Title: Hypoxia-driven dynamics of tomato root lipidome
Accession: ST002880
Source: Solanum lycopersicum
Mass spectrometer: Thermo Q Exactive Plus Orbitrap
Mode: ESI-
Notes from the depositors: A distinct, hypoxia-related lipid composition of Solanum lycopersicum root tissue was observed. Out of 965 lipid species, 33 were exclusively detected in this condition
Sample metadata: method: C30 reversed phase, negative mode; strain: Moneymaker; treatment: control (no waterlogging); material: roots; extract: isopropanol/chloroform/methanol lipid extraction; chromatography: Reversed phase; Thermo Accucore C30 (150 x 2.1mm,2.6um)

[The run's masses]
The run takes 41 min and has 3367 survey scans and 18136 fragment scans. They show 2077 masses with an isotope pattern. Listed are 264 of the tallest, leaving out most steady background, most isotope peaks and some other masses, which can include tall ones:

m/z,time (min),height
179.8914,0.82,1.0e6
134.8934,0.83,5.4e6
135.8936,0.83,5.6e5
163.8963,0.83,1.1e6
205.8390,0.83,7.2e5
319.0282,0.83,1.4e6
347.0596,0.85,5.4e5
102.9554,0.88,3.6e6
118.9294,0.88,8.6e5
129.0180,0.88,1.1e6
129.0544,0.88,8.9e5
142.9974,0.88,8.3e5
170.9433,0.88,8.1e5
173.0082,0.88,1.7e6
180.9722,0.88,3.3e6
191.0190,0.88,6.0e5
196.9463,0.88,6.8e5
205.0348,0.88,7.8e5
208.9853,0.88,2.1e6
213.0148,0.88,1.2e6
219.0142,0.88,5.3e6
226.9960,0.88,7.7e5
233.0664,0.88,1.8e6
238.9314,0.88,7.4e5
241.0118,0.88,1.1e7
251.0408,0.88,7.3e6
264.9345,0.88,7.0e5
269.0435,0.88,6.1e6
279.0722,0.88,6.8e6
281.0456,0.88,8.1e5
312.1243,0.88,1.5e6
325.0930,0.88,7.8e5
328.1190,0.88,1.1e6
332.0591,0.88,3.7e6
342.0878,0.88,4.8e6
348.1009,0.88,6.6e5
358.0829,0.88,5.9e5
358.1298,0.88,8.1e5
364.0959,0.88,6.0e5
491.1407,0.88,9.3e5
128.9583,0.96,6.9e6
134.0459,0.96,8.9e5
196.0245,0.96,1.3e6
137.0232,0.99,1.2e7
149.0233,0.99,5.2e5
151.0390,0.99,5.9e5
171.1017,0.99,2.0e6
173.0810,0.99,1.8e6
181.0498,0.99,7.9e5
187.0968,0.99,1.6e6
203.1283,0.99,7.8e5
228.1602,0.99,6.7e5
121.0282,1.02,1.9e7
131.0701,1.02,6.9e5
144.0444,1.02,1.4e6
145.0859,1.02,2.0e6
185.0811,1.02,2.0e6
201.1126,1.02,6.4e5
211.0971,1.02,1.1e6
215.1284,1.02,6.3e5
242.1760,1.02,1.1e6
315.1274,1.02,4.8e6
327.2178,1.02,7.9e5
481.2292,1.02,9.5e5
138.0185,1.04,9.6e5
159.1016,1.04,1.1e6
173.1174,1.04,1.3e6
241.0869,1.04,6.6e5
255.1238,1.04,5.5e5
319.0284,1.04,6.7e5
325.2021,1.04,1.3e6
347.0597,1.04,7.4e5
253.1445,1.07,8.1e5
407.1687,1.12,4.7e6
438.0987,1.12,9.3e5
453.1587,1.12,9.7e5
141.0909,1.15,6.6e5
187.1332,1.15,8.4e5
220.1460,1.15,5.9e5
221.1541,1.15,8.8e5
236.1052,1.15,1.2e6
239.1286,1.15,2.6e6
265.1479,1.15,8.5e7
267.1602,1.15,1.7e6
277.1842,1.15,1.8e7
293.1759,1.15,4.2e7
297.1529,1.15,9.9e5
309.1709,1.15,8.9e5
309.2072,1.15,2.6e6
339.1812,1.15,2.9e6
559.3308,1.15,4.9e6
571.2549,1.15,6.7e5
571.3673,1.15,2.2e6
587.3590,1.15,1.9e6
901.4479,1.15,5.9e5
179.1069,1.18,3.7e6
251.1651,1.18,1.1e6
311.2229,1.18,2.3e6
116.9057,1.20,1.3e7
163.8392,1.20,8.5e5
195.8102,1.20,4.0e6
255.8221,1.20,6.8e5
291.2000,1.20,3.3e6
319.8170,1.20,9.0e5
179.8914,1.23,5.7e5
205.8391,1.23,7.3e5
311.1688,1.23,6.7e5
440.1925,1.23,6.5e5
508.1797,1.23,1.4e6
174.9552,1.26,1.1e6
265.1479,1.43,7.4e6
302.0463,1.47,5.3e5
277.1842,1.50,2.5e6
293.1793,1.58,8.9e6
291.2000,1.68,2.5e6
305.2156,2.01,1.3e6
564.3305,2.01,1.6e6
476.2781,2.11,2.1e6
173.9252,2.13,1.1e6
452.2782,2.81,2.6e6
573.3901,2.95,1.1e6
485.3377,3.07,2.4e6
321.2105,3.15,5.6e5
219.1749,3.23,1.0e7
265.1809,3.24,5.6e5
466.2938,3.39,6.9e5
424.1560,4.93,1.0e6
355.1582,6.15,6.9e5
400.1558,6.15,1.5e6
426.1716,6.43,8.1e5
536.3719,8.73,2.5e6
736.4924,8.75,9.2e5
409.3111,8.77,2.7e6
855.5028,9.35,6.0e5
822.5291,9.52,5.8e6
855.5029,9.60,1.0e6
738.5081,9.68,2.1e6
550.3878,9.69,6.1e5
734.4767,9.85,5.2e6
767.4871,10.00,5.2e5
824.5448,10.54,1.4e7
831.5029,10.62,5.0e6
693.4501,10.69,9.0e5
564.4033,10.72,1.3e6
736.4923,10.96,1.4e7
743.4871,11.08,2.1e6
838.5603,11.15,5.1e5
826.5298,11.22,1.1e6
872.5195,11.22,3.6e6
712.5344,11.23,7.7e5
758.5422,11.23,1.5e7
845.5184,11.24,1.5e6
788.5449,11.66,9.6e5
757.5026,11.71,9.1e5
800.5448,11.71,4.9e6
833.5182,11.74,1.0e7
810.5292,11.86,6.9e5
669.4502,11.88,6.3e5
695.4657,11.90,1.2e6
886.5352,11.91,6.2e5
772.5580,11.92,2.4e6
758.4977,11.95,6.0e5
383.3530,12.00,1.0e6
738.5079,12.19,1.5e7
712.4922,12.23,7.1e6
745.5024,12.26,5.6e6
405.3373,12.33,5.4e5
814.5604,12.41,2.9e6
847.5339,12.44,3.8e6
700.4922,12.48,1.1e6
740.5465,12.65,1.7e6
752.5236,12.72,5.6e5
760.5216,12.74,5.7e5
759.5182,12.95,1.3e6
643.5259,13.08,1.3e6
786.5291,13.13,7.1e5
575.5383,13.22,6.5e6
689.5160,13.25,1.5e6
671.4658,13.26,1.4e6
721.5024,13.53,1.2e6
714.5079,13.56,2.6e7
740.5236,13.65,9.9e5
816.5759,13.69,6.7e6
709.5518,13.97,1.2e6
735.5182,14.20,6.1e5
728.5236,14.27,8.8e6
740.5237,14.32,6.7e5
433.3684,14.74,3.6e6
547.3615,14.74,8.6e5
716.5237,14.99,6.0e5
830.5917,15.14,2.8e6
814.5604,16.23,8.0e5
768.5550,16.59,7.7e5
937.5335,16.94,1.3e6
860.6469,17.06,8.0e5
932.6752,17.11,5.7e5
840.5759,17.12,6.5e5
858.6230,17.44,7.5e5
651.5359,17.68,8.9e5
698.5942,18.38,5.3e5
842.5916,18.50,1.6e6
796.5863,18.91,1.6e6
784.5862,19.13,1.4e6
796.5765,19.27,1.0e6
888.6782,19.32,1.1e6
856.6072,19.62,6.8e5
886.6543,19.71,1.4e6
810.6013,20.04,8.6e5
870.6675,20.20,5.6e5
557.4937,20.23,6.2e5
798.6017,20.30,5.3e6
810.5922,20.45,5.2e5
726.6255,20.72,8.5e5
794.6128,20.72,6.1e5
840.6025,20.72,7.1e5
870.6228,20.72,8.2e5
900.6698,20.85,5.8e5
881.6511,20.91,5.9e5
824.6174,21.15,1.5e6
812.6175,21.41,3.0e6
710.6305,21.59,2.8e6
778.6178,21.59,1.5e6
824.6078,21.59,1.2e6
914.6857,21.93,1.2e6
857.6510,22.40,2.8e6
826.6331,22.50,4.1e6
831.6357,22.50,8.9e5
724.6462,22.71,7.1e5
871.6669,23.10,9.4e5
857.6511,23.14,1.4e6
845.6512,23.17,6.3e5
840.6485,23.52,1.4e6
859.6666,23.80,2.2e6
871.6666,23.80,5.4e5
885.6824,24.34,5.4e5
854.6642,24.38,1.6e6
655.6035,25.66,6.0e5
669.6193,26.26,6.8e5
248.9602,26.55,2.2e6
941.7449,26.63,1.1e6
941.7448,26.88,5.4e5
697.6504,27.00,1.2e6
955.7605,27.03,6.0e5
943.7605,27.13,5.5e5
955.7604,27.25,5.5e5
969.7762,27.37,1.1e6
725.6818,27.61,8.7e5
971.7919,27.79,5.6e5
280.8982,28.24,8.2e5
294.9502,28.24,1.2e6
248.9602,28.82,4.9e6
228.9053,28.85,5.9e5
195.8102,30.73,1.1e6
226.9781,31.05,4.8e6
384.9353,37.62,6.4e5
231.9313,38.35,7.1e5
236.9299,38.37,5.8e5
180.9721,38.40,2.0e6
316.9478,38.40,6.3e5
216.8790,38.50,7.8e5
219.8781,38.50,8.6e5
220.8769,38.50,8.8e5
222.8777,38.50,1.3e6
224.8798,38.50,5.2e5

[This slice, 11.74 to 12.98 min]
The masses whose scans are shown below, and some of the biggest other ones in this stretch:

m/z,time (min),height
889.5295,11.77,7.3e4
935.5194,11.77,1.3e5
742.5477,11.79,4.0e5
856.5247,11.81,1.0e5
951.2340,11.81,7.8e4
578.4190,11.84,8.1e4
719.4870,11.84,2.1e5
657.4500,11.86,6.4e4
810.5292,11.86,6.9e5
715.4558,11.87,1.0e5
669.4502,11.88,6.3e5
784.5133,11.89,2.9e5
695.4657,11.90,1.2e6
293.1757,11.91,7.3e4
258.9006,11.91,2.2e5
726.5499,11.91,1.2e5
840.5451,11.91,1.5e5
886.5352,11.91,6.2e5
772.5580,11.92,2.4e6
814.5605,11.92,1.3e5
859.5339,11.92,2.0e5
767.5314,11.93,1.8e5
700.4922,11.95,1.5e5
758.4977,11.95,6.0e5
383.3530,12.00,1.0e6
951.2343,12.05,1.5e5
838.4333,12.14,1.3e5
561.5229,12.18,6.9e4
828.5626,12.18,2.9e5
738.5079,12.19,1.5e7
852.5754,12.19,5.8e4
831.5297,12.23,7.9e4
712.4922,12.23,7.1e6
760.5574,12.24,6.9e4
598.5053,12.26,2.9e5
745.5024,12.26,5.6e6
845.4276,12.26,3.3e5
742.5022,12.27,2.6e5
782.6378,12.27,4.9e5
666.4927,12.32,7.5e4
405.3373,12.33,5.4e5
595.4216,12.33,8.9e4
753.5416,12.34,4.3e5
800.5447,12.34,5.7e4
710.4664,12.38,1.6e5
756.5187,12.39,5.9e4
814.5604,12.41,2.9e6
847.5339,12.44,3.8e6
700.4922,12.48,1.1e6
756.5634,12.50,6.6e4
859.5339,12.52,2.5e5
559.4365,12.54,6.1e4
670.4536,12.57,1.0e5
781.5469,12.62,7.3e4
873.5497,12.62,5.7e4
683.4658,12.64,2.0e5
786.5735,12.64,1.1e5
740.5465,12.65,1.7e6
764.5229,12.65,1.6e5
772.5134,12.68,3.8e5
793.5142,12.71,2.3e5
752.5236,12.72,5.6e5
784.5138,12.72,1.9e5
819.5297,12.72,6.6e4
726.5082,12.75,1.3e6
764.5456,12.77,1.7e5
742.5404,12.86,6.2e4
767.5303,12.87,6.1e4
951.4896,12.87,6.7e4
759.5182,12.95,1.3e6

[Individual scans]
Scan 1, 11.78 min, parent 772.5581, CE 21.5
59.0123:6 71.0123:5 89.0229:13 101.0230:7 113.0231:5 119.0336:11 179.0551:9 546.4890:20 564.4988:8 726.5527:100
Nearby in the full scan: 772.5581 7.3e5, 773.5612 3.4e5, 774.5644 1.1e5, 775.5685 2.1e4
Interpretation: Composition C42H78NO11-; not identified further. (p = 0.98).
Peak formulas, by exact mass:
  726.5527 C41H76NO9- (CH2O2 lost)
  564.4988 C35H66NO4-
  546.4890 C35H64NO3-
  179.0551 C6H11O6-

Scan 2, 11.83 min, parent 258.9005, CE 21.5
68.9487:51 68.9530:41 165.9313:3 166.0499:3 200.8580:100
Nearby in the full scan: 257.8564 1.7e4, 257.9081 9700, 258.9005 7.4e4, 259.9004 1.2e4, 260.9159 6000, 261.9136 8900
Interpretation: Likely inorganic or metal-containing ion. This scan alone may not settle the call. (p = 0.78)

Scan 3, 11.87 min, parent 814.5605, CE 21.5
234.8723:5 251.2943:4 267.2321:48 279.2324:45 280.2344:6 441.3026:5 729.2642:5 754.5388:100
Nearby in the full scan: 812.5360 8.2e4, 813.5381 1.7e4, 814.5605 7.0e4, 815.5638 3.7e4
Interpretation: Fragments are those of a phosphatidylcholine. Mass fits PC 17:1_18:2, C43H80NO8P, as [M+HCOO]-.
Peak formulas, by exact mass:
  754.5388 C42H77NO8P- (C2H4O2 lost)
  279.2324 C18H31O2-
  267.2321 C17H31O2-

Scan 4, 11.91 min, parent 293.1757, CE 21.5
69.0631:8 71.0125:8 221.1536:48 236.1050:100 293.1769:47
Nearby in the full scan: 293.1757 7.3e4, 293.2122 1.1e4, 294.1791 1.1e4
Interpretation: Ion C17H25O4-, likely [M-H]- of C17H26O4; structure open. (p = 0.99).
Structure candidates for C17H26O4 [M-H]-, most likely first:
  CC(C)(C)C1=CC(O)(CCC(=O)O)C=C(C(C)(C)C)C1=O: 0.37
  CCOC(=O)C1=CC(O)(C(C)(C)C)C(=O)C(C(C)(C)C)=C1: 0.04
  (3,5-ditert-butyl-4-hydroxyphenyl) 3-hydroxypropanoate, CC(C)(C)c1cc(OC(=O)CCO)cc(C(C)(C)C)c1O: 0.04
  something else: 0.55
Peak formulas, by exact mass:
  293.1769 C17H25O4- (precursor)
  236.1050 C13H16O4-•
  221.1536 C14H21O2- (C3H4O2 lost)

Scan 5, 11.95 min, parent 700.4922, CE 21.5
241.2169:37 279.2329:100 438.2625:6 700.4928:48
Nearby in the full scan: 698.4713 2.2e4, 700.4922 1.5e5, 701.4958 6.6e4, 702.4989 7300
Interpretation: Ion formula probably C38H71NO8P-.
Peak formulas, by exact mass:
  700.4928 C38H71NO8P- (precursor)
  438.2625 C20H41NO7P-
  279.2329 C18H31O2-
  241.2169 C15H29O2-

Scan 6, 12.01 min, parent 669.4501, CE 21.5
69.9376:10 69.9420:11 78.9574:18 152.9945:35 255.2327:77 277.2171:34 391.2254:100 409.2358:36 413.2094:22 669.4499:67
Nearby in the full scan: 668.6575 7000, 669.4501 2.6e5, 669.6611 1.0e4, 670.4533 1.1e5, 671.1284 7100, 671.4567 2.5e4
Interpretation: Fragments are those of a phosphatidic acid. Mass fits PA 16:0_18:3, C37H67O8P, as [M-H]-. Double-bond positions are not determined.
Peak formulas, by exact mass:
  669.4499 C37H66O8P- (precursor)
  413.2094 C21H34O6P-
  409.2358 C19H38O7P-
  391.2254 C19H36O6P-
  277.2171 C18H29O2-
  255.2327 C16H31O2-

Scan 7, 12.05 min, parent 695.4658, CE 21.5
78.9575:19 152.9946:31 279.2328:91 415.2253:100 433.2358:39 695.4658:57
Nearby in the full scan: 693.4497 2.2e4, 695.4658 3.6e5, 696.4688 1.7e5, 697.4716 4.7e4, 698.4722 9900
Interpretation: [M-H]- of PA 18:2_18:2, C39H69O8P (rule-based lipid annotation).
Peak formulas, by exact mass:
  695.4658 C39H68O8P- (precursor)
  433.2358 C21H38O7P-
  415.2253 C21H36O6P-
  279.2328 C18H31O2-

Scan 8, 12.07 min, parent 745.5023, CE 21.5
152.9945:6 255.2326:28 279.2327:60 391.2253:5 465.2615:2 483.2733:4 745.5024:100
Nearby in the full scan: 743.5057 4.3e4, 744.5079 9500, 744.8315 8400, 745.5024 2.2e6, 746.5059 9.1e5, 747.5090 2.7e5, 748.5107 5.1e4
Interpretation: The fragments point to phosphatidylglycerol (or its isomer BMP): PG 16:0_18:2, C40H75O10P, [M-H]-.
Peak formulas, by exact mass:
  745.5024 C40H74O10P- (precursor)
  483.2733 C22H44O9P-
  465.2615 C22H42O8P-
  391.2253 C19H36O6P-
  279.2327 C18H31O2-
  255.2326 C16H31O2-

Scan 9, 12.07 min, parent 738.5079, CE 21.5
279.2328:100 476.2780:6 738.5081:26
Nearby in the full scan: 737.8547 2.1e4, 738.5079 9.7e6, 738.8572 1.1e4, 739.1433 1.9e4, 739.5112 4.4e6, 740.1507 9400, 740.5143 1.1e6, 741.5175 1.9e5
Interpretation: phosphatidylethanolamine; PE 18:2_18:2; C41H74NO8P; [M-H]-.
Peak formulas, by exact mass:
  738.5081 C41H73NO8P- (precursor)
  476.2780 C23H43NO7P-
  279.2328 C18H31O2-

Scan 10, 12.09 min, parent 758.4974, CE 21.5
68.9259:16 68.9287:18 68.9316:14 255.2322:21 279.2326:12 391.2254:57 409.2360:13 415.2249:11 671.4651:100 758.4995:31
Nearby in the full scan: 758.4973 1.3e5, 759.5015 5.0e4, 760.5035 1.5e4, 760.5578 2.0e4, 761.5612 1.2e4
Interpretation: Level 3: PS 16:0_18:2 | C40H74NO10P | [M-H]-.
Peak formulas, by exact mass:
  758.4995 C40H73NO10P- (precursor)
  671.4651 C37H68O8P- (C3H5NO2 lost)
  415.2249 C21H36O6P-
  409.2360 C19H38O7P-
  391.2254 C19H36O6P-
  279.2326 C18H31O2-
  255.2322 C16H31O2-

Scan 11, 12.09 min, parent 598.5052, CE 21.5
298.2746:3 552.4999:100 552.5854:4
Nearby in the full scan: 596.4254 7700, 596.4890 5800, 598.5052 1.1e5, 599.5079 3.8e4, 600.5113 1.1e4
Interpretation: Composition C35H68NO6-; not identified further. (p = 0.99).
Peak formulas, by exact mass:
  552.4999 C34H66NO4- (CH2O2 lost)

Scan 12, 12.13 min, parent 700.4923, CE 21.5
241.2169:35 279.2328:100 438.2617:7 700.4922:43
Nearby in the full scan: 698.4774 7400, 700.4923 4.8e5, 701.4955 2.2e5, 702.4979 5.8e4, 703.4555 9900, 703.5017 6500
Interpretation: Ion formula probably C38H71NO8P-.
Peak formulas, by exact mass:
  700.4922 C38H71NO8P- (precursor)
  438.2617 C20H41NO7P-
  279.2328 C18H31O2-
  241.2169 C15H29O2-

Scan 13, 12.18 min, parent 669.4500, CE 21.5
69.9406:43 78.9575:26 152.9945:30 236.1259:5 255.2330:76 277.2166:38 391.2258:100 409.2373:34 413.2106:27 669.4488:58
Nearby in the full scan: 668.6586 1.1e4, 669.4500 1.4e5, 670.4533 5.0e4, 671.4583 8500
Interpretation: phosphatidic acid; PA 16:0_18:3; C37H67O8P; [M-H]-.
Peak formulas, by exact mass:
  669.4488 C37H66O8P- (precursor)
  413.2106 C21H34O6P-
  391.2258 C19H36O6P-
  277.2166 C18H29O2-
  255.2330 C16H31O2-

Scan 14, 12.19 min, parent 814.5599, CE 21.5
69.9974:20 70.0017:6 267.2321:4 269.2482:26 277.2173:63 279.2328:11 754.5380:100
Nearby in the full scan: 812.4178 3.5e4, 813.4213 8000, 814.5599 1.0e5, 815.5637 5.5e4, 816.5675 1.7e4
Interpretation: The fragments point to phosphatidylcholine: PC 17:0_18:3, C43H80NO8P, [M+HCOO]-.
Peak formulas, by exact mass:
  754.5380 C42H77NO8P- (C2H4O2 lost)
  279.2328 C18H31O2-
  277.2173 C18H29O2-
  269.2482 C17H33O2-
  267.2321 C17H31O2-

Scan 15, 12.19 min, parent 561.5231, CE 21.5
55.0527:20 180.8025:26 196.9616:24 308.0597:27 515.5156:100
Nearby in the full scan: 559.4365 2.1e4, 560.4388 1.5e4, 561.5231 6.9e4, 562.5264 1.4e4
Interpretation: Likely inorganic or metal-containing ion. (p = 0.65)

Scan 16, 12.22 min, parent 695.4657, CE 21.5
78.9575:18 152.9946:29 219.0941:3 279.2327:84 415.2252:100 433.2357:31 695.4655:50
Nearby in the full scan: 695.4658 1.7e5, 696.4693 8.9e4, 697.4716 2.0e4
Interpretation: The fragments point to phosphatidic acid: PA 18:2_18:2, C39H69O8P, [M-H]-. Chain lengths come from the fragments; sn-positions and double-bond positions are open.
Peak formulas, by exact mass:
  695.4655 C39H68O8P- (precursor)
  433.2357 C21H38O7P-
  415.2252 C21H36O6P-
  279.2327 C18H31O2-

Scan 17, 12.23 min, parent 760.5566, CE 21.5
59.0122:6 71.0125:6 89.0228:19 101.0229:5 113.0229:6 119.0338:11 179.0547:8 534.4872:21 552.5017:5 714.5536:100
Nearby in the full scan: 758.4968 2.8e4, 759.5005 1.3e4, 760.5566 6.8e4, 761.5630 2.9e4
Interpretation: Composition C41H78NO11-; not identified further. (p = 1.00). Class: Sphingolipids.
Peak formulas, by exact mass:
  714.5536 C40H76NO9- (CH2O2 lost)
  534.4872 C34H64NO3-

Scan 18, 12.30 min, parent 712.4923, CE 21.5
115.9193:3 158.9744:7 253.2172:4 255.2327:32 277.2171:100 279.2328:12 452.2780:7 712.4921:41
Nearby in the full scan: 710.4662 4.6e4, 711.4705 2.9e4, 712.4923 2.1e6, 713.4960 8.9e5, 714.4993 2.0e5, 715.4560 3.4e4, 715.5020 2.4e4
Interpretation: Lipid: PE 16:0_18:3 (C39H72NO8P, [M-H]-).
Peak formulas, by exact mass:
  712.4921 C39H71NO8P- (precursor)
  452.2780 C21H43NO7P-
  279.2328 C18H31O2-
  277.2171 C18H29O2-
  255.2327 C16H31O2-

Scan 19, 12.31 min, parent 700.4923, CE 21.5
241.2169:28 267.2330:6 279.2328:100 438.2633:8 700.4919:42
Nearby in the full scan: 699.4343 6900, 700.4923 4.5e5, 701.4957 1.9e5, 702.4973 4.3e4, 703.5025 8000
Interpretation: Lipid: PE 15:0_18:2 (C38H72NO8P, [M-H]-).
Peak formulas, by exact mass:
  700.4919 C38H71NO8P- (precursor)
  438.2633 C20H41NO7P-
  279.2328 C18H31O2-
  267.2330 C17H31O2-
  241.2169 C15H29O2-

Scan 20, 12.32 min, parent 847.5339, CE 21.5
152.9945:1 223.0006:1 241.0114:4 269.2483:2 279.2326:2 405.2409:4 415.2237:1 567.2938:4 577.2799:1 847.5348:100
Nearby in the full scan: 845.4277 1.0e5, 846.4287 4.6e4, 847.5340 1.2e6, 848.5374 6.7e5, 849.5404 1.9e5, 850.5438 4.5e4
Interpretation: Level 3: PI 17:0_18:2 | C44H81O13P | [M-H]-.
Peak formulas, by exact mass:
  847.5348 C44H80O13P- (precursor)
  567.2938 C26H48O11P-
  405.2409 C20H38O6P-
  279.2326 C18H31O2-
  269.2483 C17H33O2-
  241.0114 C6H10O8P-
  223.0006 C6H8O7P-

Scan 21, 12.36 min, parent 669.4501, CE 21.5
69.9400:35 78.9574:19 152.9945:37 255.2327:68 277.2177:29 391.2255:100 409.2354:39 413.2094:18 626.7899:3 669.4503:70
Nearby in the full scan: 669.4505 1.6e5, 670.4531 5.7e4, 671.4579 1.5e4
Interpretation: Lipid: PA 16:0_18:3 (C37H67O8P, [M-H]-).
Peak formulas, by exact mass:
  669.4503 C37H66O8P- (precursor)
  413.2094 C21H34O6P-
  409.2354 C19H38O7P-
  391.2255 C19H36O6P-
  277.2177 C18H29O2-
  255.2327 C16H31O2-

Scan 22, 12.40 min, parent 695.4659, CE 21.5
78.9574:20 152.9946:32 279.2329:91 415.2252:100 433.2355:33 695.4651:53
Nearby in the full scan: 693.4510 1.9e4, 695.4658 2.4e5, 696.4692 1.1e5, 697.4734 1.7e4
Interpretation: phosphatidic acid; PA 18:2_18:2; C39H69O8P; [M-H]-.
Peak formulas, by exact mass:
  695.4651 C39H68O8P- (precursor)
  433.2355 C21H38O7P-
  415.2252 C21H36O6P-
  279.2329 C18H31O2-

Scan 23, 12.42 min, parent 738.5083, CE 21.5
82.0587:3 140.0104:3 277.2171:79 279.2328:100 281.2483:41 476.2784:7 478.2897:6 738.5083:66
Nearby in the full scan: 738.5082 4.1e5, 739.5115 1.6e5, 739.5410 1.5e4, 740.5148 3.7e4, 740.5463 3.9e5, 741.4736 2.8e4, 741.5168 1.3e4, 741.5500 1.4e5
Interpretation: [M-H]- of PE 36:4, C41H74NO8P (rule-based lipid annotation).
Peak formulas, by exact mass:
  738.5083 C41H73NO8P- (precursor)
  476.2784 C23H43NO7P-
  281.2483 C18H33O2-
  279.2328 C18H31O2-
  277.2171 C18H29O2-

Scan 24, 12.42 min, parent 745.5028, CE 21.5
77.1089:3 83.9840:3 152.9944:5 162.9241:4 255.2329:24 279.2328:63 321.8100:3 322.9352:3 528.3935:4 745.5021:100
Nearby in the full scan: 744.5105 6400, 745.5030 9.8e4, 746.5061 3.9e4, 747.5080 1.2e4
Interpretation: The fragments point to phosphatidylglycerol (or its isomer BMP): PG 16:0_18:2, C40H75O10P, [M-H]-.
Peak formulas, by exact mass:
  745.5021 C40H74O10P- (precursor)
  279.2328 C18H31O2-
  255.2329 C16H31O2-

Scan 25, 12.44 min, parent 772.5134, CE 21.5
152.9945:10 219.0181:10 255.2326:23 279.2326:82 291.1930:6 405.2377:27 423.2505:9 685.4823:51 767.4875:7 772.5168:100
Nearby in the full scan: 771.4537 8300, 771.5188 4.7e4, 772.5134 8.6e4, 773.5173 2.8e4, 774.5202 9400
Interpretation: Composition C41H75NO10P-; not identified further. (p = 1.00). Class: Glycerophospholipids.
Peak formulas, by exact mass:
  772.5168 C41H75NO10P- (precursor)
  685.4823 C38H70O8P- (C3H5NO2 lost)
  423.2505 C20H40O7P-
  279.2326 C18H31O2-
  255.2326 C16H31O2-

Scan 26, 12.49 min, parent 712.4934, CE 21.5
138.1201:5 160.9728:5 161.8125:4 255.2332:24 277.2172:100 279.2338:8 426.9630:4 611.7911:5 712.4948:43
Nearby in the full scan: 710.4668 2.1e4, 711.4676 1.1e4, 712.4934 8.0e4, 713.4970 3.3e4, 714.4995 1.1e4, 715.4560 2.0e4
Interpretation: Ion C39H71NO8P-, likely [M-H]- of C39H72NO8P; structure open. (p = 0.97). Class: Glycerophospholipids.
Peak formulas, by exact mass:
  712.4948 C39H71NO8P- (precursor)
  277.2172 C18H29O2-
  255.2332 C16H31O2-

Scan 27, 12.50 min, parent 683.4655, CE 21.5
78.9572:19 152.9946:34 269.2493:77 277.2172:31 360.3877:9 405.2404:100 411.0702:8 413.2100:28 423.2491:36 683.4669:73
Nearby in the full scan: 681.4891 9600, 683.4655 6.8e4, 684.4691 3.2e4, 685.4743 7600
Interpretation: phosphatidic acid; PA 17:0_18:3; C38H69O8P; [M-H]-.
Peak formulas, by exact mass:
  683.4669 C38H68O8P- (precursor)
  413.2100 C21H34O6P-
  405.2404 C20H38O6P-
  277.2172 C18H29O2-
  269.2493 C17H33O2-

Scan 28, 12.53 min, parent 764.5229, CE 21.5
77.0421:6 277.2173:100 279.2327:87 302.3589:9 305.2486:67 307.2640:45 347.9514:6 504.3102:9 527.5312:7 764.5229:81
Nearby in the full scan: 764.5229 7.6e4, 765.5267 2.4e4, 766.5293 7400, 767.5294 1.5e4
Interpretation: Ion C43H75NO8P-, likely [M-H]- of C43H76NO8P; structure open. (p = 1.00). Class: Glycerophospholipids.
Peak formulas, by exact mass:
  764.5229 C43H75NO8P- (precursor)
  504.3102 C25H47NO7P-
  307.2640 C20H35O2-
  305.2486 C20H33O2-
  279.2327 C18H31O2-
  277.2173 C18H29O2-

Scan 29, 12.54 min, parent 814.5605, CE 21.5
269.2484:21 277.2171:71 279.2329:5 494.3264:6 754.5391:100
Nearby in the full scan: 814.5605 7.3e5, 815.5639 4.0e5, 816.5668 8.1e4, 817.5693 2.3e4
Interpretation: phosphatidylcholine; PC 17:0_18:3; C43H80NO8P; [M+HCOO]-.
Peak formulas, by exact mass:
  754.5391 C42H77NO8P- (C2H4O2 lost)
  279.2329 C18H31O2-
  277.2171 C18H29O2-
  269.2484 C17H33O2-

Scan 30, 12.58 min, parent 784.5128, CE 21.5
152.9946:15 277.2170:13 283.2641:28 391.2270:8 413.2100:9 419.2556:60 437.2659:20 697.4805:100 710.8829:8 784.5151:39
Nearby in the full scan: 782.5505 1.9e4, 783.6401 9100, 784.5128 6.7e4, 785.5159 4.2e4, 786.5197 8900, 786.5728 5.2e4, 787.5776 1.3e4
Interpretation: PS 18:0_18:3, C42H76NO10P, [M-H]-; phosphatidylserine by its class-specific fragments.
Peak formulas, by exact mass:
  784.5151 C42H75NO10P- (precursor)
  697.4805 C39H70O8P- (C3H5NO2 lost)
  437.2659 C21H42O7P-
  419.2556 C21H40O6P-
  413.2100 C21H34O6P-
  391.2270 C26H31O3-
  283.2641 C18H35O2-
  277.2170 C18H29O2-

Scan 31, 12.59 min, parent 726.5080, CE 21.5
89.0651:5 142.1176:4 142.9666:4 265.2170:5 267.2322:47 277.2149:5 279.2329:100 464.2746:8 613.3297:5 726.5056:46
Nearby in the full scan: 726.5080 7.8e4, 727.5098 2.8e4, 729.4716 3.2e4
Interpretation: Ion C40H73NO8P-, likely [M-H]- of C40H74NO8P; structure open. (p = 0.99). Class: Glycerophospholipids.
Peak formulas, by exact mass:
  726.5056 C40H73NO8P- (precursor)
  279.2329 C18H31O2-
  267.2322 C17H31O2-
  265.2170 C17H29O2-

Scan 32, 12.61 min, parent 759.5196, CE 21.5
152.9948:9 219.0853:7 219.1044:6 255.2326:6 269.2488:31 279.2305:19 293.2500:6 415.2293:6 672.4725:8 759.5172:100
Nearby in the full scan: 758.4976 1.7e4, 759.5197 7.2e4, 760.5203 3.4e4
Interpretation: Lipid: PG 16:0_19:2 (C41H77O10P, [M-H]-).
Peak formulas, by exact mass:
  759.5172 C41H76O10P- (precursor)
  672.4725 C37H69O8P-•
  269.2488 C17H33O2-
  255.2326 C16H31O2-
  152.9948 C3H6O5P-

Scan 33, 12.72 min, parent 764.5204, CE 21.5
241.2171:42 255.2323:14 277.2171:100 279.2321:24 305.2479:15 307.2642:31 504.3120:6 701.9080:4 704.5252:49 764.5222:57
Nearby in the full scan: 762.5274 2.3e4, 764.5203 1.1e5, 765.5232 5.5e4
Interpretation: Ion C43H75NO8P-, likely [M-H]- of C43H76NO8P; structure open. (p = 0.92). Class: Glycerophospholipids.
Peak formulas, by exact mass:
  764.5222 C43H75NO8P- (precursor)
  307.2642 C20H35O2-
  305.2479 C20H33O2-
  279.2321 C18H31O2-
  277.2171 C18H29O2-
  255.2323 C16H31O2-
  241.2171 C15H29O2-

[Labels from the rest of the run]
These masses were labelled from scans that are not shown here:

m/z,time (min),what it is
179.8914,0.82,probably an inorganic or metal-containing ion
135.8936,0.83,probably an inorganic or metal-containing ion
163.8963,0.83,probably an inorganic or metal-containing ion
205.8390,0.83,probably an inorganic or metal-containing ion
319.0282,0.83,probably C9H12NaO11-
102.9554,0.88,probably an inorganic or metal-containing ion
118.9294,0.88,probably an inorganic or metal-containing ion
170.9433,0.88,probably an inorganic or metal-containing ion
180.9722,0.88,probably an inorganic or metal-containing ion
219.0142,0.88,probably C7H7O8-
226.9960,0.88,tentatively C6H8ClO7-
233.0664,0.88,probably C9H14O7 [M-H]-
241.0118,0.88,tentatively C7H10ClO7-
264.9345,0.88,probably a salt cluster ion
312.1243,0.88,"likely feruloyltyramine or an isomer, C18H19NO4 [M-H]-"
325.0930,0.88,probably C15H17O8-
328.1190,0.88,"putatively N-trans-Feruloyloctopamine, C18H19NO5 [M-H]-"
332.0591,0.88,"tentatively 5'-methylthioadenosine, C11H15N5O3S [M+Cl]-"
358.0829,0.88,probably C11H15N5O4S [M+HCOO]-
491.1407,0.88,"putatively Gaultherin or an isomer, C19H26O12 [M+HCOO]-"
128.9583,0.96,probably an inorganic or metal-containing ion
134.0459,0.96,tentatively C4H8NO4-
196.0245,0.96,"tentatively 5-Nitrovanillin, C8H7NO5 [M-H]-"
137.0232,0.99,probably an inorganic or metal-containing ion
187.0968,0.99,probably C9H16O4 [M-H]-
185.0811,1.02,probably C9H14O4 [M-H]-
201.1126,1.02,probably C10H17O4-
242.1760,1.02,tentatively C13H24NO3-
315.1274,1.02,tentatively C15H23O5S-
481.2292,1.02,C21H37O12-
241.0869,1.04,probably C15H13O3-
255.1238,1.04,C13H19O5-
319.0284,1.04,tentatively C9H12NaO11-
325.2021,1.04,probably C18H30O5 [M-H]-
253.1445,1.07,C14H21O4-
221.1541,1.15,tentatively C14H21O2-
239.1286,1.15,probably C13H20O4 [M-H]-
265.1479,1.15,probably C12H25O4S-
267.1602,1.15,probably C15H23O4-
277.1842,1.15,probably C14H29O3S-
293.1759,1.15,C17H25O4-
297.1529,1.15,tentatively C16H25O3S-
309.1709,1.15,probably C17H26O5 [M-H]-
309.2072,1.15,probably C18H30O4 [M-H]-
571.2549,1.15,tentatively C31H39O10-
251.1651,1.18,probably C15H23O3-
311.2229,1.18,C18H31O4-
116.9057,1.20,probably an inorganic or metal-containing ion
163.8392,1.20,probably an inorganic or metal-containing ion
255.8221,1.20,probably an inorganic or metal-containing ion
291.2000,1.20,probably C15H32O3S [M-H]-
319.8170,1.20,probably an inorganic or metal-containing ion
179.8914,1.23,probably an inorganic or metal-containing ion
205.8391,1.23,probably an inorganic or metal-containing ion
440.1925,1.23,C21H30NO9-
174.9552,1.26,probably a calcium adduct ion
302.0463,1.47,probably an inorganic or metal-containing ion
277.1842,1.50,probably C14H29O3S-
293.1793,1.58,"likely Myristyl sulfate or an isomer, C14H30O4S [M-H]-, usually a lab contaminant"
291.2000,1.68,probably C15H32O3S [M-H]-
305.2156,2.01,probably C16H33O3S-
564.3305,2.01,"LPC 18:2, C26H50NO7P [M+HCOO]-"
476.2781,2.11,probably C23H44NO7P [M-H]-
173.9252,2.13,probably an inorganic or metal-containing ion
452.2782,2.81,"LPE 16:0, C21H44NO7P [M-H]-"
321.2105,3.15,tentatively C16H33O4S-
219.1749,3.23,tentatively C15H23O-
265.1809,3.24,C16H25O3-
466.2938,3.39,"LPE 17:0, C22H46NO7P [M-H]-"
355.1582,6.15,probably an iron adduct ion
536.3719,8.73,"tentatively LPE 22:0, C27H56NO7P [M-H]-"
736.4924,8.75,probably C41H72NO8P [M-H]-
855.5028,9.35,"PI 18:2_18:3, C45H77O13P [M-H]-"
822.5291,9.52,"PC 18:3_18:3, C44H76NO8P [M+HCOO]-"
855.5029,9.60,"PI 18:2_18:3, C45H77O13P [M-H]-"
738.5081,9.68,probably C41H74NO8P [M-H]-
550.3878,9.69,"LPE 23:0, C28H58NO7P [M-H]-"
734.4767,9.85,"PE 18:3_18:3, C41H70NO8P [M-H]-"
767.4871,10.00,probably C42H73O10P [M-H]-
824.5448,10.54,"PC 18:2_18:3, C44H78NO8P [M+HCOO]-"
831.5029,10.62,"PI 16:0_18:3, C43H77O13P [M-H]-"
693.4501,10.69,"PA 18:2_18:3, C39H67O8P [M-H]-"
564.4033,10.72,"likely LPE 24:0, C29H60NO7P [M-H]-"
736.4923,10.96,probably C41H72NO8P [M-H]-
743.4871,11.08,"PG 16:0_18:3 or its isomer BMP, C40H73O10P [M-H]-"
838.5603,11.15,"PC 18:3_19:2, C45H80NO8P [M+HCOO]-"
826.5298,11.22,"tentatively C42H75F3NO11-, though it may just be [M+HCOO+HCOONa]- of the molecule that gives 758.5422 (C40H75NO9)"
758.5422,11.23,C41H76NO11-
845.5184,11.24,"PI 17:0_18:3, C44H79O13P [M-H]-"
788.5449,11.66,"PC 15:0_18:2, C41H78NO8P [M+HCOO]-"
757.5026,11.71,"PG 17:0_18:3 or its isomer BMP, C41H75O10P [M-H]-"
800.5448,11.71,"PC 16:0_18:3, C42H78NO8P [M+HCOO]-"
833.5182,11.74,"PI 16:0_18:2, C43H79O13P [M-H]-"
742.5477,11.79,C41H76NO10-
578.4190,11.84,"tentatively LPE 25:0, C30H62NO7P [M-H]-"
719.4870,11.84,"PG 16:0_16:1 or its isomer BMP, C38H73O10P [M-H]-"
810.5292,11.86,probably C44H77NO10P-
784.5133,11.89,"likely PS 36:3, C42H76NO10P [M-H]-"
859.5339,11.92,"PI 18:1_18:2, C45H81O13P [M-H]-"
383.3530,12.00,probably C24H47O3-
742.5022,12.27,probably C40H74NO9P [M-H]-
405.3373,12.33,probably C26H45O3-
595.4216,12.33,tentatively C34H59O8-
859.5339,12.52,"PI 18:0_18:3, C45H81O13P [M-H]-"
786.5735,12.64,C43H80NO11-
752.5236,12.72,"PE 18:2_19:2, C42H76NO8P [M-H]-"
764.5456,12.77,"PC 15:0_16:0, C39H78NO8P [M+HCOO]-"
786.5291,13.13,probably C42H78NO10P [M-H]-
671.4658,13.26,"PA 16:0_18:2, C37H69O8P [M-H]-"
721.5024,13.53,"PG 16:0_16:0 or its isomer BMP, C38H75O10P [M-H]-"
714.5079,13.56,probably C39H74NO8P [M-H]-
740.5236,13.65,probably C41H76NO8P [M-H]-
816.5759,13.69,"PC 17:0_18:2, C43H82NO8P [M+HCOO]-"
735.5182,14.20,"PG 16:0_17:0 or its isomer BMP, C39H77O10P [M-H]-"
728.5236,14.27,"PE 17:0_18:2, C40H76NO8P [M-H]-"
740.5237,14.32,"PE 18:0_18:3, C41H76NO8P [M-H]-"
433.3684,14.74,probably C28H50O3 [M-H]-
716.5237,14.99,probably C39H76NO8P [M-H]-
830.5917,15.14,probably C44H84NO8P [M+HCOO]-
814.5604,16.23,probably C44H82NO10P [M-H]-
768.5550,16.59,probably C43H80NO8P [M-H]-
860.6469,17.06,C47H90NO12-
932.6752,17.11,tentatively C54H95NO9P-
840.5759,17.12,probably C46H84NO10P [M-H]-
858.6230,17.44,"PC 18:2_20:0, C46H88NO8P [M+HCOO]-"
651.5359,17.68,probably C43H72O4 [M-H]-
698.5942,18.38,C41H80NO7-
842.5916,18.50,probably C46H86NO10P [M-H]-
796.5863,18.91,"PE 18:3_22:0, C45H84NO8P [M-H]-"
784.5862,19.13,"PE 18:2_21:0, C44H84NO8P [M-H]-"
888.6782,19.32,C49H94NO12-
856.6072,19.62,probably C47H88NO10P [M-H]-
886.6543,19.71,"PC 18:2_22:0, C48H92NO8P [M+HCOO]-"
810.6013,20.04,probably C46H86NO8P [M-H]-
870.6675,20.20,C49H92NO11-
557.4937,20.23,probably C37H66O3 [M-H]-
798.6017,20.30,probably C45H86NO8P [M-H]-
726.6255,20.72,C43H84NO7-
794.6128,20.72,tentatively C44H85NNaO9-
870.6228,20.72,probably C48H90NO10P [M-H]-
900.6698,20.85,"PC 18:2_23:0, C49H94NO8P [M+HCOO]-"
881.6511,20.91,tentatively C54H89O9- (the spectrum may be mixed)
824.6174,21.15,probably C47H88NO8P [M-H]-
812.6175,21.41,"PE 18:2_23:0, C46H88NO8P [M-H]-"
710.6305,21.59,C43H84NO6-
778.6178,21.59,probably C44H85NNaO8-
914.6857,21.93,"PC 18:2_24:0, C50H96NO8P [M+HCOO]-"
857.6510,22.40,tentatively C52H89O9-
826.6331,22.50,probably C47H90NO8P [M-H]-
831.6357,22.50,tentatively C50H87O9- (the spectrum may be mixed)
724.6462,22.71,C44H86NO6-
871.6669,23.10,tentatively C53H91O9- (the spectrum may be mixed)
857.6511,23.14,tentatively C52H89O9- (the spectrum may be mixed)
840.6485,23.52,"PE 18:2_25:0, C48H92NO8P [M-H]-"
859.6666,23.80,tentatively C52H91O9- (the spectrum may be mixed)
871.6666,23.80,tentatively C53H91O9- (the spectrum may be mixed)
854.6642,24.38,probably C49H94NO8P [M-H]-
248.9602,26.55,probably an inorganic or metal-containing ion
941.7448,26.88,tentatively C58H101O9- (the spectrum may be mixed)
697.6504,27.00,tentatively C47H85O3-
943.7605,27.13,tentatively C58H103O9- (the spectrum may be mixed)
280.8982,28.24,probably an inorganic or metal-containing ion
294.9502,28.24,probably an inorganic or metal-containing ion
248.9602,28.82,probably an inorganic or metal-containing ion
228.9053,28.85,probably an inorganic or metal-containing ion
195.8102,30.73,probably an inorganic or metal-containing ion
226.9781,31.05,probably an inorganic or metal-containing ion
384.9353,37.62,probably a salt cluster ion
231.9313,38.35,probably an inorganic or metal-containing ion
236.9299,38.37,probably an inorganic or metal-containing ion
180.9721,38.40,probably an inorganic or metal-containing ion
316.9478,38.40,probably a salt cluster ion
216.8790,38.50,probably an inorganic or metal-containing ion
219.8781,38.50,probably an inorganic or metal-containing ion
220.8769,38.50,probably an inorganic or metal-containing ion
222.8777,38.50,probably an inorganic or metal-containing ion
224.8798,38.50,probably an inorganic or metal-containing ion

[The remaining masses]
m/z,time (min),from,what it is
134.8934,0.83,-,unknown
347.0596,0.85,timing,probably [M+CF3COO]- of the molecule that gives 233.0664 (C9H14O7)
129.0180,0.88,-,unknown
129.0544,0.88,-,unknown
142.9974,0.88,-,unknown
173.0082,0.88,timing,probably [M-H-H2O]- of the molecule that gives 226.9960 (tentatively C6H8O7)
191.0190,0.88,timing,probably [M-H]- of the molecule that gives 226.9960 (tentatively C6H8O7)
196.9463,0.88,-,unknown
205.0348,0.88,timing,probably [M-H]- of the molecule that gives 241.0118 (tentatively C7H10O7)
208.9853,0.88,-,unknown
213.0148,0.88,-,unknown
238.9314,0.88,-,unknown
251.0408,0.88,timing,probably [M+HCOO]- of the molecule that gives 241.0118 (tentatively C7H10O7)
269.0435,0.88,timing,probably [M+Cl]- of the molecule that gives 233.0664 (C9H14O7)
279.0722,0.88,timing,probably [M+HCOO]- of the molecule that gives 233.0664 (C9H14O7)
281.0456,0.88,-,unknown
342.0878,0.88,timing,probably [M+HCOO]- of the molecule that gives 332.0591 (tentatively 5'-methylthioadenosine)
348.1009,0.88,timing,probably [M+Cl]- of the molecule that gives 312.1243 (likely feruloyltyramine or an isomer)
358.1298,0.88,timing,probably [M+HCOO]- of the molecule that gives 312.1243 (likely feruloyltyramine or an isomer)
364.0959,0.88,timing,probably [M+Cl]- of the molecule that gives 328.1190 (putatively N-trans-Feruloyloctopamine)
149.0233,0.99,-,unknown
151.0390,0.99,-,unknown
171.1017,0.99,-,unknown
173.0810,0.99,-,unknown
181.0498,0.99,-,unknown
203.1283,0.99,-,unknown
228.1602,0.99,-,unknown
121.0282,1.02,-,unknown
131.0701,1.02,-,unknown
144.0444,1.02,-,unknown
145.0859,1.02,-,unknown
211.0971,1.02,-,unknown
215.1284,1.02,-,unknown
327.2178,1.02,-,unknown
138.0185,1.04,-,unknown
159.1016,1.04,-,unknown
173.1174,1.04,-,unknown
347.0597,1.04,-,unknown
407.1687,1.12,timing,probably [M+CF3COO]- of the molecule that gives 293.1759 (C17H26O4)
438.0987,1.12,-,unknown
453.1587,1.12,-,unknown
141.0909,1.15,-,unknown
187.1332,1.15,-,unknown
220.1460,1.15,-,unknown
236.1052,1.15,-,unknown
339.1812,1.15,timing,probably [M+HCOO]- of the molecule that gives 293.1759 (C17H26O4)
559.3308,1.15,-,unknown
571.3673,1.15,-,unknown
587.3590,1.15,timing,probably [2M-H]- of the molecule that gives 293.1759 (C17H26O4)
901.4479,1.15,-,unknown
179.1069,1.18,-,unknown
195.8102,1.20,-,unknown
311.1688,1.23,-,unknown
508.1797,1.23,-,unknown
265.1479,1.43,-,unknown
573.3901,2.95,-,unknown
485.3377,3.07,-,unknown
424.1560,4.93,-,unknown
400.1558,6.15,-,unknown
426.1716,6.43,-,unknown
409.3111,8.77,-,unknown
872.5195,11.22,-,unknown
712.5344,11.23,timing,probably [M-H]- of the molecule that gives 758.5422 (C40H75NO9)
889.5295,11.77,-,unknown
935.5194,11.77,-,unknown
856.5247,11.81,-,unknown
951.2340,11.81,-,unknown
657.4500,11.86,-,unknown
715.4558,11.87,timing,probably [M+HCOO]- of the molecule that gives 669.4502 (PA 16:0_18:3)
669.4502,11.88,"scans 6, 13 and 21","PA 16:0_18:3, C37H67O8P [M-H]-"
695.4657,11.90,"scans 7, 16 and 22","PA 18:2_18:2, C39H69O8P [M-H]-"
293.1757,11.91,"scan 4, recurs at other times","probably C17H26O4 [M-H]- (perhaps background, or a peak's tail)"
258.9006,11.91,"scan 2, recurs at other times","probably an inorganic or metal-containing ion (perhaps background, or a peak's tail)"
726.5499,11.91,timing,probably [M-H]- of the molecule that gives 772.5580 (C41H77NO9)
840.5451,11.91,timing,probably [M+HCOO+HCOONa]- of the molecule that gives 772.5580 (C41H77NO9)
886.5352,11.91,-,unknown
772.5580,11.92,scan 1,"C42H78NO11-, which with 726.5499 and 840.5451 fits [M+HCOO]- of C41H77NO9"
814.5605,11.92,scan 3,"PC 17:1_18:2, C43H80NO8P [M+HCOO]-"
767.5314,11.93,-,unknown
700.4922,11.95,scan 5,tentatively C38H71NO8P-
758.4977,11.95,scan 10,"PS 16:0_18:2, C40H74NO10P [M-H]-"
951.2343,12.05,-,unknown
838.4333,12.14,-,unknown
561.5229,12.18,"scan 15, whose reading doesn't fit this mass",unknown
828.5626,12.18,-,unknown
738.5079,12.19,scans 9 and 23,"PE 18:2_18:2, C41H74NO8P [M-H]-"
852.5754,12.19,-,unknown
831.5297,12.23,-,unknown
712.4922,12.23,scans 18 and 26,"PE 16:0_18:3, C39H72NO8P [M-H]-"
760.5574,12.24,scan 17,C41H78NO11-
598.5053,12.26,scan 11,C35H68NO6-
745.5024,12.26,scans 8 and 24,"PG 16:0_18:2 or its isomer BMP, C40H75O10P [M-H]-"
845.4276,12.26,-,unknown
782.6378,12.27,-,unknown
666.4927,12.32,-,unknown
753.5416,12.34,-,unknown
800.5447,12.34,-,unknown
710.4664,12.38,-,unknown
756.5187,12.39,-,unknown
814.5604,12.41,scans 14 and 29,"PC 17:0_18:3, C43H80NO8P [M+HCOO]-"
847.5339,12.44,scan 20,"PI 17:0_18:2, C44H81O13P [M-H]-"
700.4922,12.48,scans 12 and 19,"PE 15:0_18:2, C38H72NO8P [M-H]-"
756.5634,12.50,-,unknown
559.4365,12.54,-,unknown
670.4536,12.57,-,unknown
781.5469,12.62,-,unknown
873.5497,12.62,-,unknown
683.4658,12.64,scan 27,"PA 17:0_18:3, C38H69O8P [M-H]-"
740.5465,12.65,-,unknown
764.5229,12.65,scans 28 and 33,probably C43H76NO8P [M-H]-
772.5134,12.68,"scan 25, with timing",probably [M+HCOO]- of the molecule that gives 726.5082 (C40H74NO8P)
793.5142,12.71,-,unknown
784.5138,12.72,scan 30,"PS 18:0_18:3, C42H76NO10P [M-H]-"
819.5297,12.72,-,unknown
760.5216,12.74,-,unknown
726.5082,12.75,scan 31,probably C40H74NO8P [M-H]-
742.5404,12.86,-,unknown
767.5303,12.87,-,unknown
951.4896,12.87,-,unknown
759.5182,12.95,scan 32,"PG 16:0_19:2 or its isomer BMP, C41H77O10P [M-H]-"
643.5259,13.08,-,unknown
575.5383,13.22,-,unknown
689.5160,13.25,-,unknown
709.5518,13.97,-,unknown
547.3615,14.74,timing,probably [M+CF3COO]- of the molecule that gives 433.3684 (C28H50O3)
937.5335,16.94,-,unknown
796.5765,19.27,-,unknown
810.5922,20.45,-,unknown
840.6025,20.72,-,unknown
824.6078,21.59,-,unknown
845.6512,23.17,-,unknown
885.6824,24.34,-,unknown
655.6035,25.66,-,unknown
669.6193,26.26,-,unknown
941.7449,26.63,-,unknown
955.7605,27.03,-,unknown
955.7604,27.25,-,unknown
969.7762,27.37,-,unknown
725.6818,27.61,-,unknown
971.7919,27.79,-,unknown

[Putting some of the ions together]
- At 0.88 min, 3 masses probably come from one molecule, likely feruloyltyramine or an isomer (C18H19NO4): 312.1243 [M-H]-, 358.1298 [M+HCOO]- and 348.1009 [M+Cl]-.
- At 0.88 min, 2 masses probably come from one molecule, putatively N-trans-Feruloyloctopamine (C18H19NO5): 328.1190 [M-H]- and 364.0959 [M+Cl]-.
- At 0.88 min, 2 masses probably come from one molecule, tentatively 5'-methylthioadenosine (C11H15N5O3S): 332.0591 [M+Cl]- and 342.0878 [M+HCOO]-.
- At 0.88 min, 4 masses probably come from one molecule, C9H14O7: 233.0664 [M-H]-, 279.0722 [M+HCOO]-, 269.0435 [M+Cl]- and 347.0596 [M+CF3COO]-.
- At 0.88 min, 3 masses probably come from one molecule, C7H10O7: 241.0118 [M+Cl]-, 205.0348 [M-H]- and 251.0408 [M+HCOO]-.
- At 0.88 min, 3 masses probably come from one molecule, C6H8O7: 226.9960 [M+Cl]-, 191.0190 [M-H]- and 173.0082 [M-H-H2O]-.
- At 1.15 min, 4 masses probably come from one molecule, C17H26O4: 293.1759 [M-H]-, 339.1812 [M+HCOO]-, 407.1687 [M+CF3COO]- and 587.3590 [2M-H]-.
- At 11.23 min, 2 masses probably come from one molecule, C40H75NO9: 758.5422 [M+HCOO]- and 712.5344 [M-H]-.
- At 11.88 min, 2 masses probably come from one molecule, PA 16:0_18:3 (C37H67O8P): 669.4502 [M-H]- and 715.4558 [M+HCOO]-.
- At 11.92 min, 3 masses probably come from one molecule, C41H77NO9: 772.5580 [M+HCOO]-, 726.5499 [M-H]- and 840.5451 [M+HCOO+HCOONa]-.
- At 12.75 min, 2 masses probably come from one molecule, C40H74NO8P: 726.5082 [M-H]- and 772.5134 [M+HCOO]-.
- At 14.74 min, 2 masses probably come from one molecule, C28H50O3: 433.3684 [M-H]- and 547.3615 [M+CF3COO]-.